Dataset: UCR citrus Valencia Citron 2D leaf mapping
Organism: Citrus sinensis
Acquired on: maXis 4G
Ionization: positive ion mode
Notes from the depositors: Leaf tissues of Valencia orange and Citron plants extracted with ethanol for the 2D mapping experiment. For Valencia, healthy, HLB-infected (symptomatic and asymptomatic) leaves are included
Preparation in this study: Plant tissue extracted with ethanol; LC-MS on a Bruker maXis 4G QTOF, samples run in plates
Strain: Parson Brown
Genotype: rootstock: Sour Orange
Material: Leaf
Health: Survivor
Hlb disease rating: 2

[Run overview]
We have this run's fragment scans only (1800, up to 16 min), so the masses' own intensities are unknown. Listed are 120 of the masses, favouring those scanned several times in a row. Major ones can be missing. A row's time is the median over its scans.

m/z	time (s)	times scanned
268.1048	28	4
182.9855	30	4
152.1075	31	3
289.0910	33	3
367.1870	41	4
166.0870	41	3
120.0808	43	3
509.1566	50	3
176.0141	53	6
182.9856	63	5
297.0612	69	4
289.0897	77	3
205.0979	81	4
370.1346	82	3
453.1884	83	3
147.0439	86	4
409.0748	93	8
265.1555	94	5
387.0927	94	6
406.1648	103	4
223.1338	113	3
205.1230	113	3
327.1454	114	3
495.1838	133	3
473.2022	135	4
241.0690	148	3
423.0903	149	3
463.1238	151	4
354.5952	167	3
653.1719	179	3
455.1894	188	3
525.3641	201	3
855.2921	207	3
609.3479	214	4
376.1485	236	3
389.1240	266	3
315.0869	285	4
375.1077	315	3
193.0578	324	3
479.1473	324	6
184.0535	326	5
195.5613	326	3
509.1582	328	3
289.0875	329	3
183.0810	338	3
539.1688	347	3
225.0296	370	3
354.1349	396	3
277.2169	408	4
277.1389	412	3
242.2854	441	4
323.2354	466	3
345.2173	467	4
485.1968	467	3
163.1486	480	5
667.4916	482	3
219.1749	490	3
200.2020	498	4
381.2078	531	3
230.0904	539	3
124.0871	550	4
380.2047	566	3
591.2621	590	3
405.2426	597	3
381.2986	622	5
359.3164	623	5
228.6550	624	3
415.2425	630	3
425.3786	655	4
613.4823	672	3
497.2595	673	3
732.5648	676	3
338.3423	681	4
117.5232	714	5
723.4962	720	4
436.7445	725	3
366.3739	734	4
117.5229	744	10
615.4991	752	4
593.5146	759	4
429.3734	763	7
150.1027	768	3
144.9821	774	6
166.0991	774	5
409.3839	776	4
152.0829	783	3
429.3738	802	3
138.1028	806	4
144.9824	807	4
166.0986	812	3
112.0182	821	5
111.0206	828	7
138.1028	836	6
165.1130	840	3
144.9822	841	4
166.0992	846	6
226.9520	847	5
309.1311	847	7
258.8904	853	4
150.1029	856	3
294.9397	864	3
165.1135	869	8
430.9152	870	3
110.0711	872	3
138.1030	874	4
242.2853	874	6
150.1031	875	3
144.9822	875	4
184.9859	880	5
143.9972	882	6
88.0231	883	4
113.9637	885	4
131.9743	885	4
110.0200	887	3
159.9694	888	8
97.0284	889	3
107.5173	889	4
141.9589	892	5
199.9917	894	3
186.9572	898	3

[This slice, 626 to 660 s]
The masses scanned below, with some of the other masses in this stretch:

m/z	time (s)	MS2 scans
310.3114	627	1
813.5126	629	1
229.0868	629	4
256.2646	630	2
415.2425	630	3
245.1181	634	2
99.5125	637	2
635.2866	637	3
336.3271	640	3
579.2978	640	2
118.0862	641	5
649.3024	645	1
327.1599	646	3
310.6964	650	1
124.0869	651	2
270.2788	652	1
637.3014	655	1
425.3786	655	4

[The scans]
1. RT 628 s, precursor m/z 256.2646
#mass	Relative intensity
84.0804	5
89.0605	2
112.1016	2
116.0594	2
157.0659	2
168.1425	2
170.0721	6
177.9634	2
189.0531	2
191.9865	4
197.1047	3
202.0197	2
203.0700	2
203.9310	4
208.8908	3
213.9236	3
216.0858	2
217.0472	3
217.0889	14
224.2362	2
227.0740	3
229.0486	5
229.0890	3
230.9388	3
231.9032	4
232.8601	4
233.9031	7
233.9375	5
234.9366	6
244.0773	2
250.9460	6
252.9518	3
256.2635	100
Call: Ion formula probably C16H34NO+. A better scan would help confirm this.

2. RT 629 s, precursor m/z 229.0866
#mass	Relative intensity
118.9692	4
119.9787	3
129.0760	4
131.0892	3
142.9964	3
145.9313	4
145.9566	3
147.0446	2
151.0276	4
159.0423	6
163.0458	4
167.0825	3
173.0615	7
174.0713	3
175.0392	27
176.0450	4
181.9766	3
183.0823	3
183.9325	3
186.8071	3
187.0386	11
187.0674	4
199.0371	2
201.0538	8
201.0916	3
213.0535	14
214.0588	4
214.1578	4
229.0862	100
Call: Composition C14H13O3+; not identified further.

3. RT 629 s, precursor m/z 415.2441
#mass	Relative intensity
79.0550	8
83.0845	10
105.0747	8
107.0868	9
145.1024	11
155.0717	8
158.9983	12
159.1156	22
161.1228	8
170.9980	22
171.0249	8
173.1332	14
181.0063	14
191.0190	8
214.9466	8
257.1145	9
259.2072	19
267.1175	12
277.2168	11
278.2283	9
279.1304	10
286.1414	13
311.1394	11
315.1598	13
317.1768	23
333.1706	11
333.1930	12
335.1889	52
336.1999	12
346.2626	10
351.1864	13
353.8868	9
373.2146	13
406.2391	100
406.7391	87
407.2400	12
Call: Small ions: 173.1332 C13H17+, 107.0868 C8H11+, 83.0845 C6H11+, 79.0550 C6H7+.

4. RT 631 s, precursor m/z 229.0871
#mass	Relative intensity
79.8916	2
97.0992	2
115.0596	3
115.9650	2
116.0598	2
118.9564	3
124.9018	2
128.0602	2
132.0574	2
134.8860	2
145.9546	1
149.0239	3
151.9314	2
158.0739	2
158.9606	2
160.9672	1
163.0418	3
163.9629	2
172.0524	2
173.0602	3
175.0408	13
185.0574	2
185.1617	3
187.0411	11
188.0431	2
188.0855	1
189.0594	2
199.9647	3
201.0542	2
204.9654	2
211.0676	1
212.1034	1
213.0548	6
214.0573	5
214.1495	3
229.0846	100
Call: Composition C14H13O3+; not identified further. A better scan would help confirm this.

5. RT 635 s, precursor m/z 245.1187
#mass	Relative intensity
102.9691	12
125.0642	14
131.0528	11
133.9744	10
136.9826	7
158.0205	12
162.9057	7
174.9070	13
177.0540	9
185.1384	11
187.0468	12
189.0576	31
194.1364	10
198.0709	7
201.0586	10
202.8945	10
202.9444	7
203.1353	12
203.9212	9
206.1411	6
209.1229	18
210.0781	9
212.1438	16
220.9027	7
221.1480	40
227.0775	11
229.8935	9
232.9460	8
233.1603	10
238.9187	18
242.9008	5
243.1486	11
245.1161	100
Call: Ion formula probably C15H17O3+. A better scan would help confirm this. Much of the strong signal is not assigned to this ion.

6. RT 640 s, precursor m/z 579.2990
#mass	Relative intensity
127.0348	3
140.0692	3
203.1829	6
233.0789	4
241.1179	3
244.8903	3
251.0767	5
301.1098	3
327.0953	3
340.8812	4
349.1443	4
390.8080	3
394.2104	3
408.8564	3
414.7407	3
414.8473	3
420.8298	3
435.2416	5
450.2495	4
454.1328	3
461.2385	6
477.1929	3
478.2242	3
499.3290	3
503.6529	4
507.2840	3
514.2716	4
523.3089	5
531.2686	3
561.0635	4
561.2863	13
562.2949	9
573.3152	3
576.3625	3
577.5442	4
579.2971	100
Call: Losses from the precursor: H2O to 561.2863, HPO3 to 499.3290.

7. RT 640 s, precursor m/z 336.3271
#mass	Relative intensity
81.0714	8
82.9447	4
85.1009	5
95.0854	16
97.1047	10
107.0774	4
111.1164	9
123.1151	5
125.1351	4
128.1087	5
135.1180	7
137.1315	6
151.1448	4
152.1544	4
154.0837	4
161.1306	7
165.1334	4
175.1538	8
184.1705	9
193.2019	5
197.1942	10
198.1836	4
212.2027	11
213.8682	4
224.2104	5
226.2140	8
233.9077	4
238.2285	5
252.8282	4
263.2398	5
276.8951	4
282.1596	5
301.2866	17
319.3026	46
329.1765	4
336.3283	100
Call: Composition C22H42NO+; not identified further. A better scan would help confirm this.

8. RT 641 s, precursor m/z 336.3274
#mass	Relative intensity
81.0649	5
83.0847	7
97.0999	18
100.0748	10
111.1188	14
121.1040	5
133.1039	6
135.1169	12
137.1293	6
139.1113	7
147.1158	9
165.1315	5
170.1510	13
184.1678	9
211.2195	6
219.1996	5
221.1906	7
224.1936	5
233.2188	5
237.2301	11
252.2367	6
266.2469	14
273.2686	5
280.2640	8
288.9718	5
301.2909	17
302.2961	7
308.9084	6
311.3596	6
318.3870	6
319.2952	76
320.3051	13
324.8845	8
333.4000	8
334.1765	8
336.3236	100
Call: Composition C22H42NO+; not identified further. A better scan would help confirm this.

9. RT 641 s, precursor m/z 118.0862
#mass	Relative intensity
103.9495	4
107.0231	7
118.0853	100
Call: Composition C5H12NO2+; not identified further. A better scan would help confirm this.

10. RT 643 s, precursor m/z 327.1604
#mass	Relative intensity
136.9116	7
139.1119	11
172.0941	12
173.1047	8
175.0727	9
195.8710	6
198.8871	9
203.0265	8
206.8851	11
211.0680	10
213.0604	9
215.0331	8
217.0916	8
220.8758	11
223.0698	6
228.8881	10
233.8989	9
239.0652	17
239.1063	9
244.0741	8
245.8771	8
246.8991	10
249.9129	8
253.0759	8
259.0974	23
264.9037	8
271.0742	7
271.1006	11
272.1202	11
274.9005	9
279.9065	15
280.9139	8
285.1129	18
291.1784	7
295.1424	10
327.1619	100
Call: Ion formula probably C20H23O4+. A better scan would help confirm this.

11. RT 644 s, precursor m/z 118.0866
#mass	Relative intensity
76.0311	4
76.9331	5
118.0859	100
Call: Composition C5H12NO2+; not identified further. A better scan would help confirm this.

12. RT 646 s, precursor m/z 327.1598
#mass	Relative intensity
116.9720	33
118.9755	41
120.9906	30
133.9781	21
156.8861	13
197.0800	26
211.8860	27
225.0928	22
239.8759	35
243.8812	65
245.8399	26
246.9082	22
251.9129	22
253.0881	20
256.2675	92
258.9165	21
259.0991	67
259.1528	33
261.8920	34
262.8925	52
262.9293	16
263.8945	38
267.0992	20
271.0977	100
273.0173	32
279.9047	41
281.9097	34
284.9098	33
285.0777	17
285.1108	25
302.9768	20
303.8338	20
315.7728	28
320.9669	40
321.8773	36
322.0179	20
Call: Losses from the precursor: C3H6 to 285.1108, C4H8 to 271.0977.

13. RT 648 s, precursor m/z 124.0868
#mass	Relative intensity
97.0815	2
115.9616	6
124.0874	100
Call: Composition C6H10N3+; not identified further. A better scan would help confirm this.

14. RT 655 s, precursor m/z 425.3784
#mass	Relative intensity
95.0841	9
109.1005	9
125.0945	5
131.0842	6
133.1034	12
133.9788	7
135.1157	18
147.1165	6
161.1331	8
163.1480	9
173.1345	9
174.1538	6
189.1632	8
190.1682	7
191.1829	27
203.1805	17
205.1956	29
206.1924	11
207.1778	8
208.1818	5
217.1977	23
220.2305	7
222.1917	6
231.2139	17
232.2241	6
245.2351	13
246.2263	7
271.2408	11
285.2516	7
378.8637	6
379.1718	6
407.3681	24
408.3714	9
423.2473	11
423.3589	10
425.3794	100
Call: Composition C30H49O+; not identified further.

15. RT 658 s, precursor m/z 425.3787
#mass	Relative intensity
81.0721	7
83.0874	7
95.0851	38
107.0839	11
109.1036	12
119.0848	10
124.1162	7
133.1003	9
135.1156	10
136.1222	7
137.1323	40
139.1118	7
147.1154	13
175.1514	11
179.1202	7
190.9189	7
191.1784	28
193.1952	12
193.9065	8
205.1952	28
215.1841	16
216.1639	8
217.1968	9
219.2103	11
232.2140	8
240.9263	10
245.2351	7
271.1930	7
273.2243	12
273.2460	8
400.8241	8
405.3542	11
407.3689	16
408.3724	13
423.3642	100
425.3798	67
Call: Composition C30H49O+; not identified further. Confidence 0.98.
Fragment ions:
  95.0851 C7H11+
  107.0839 C8H11+
  119.0848 C9H11+
  133.1003 C10H13+
  135.1156 C10H15+
  137.1323 C10H17+
  139.1118 C9H15O+
  147.1154 C11H15+
  191.1784 C14H23+
  193.1952 C14H25+
  205.1952 C15H25+
  217.1968 C16H25+
  219.2103 C16H27+
  407.3689 C30H47+ (H2O lost)
  425.3798 C30H49O+ (precursor)

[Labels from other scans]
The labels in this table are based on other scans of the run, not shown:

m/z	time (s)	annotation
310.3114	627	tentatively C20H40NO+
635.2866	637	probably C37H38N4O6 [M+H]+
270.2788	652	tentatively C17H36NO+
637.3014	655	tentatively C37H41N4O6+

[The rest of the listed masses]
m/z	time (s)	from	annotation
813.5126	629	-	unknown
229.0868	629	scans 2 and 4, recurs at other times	probably C14H13O3+ (perhaps background, or a peak's tail)
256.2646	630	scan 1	tentatively C16H34NO+
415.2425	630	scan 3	unknown
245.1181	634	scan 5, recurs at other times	tentatively C15H17O3+ (the spectrum may be mixed) (perhaps background, or a peak's tail)
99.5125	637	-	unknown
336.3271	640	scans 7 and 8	probably C22H42NO+
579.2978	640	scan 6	unknown
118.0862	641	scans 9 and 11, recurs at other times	probably C5H12NO2+ (perhaps background, or a peak's tail)
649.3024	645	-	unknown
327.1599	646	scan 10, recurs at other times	tentatively C20H23O4+ (perhaps background, or a peak's tail)
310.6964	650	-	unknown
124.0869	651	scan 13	probably C6H10N3+
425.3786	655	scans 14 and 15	probably C30H49O+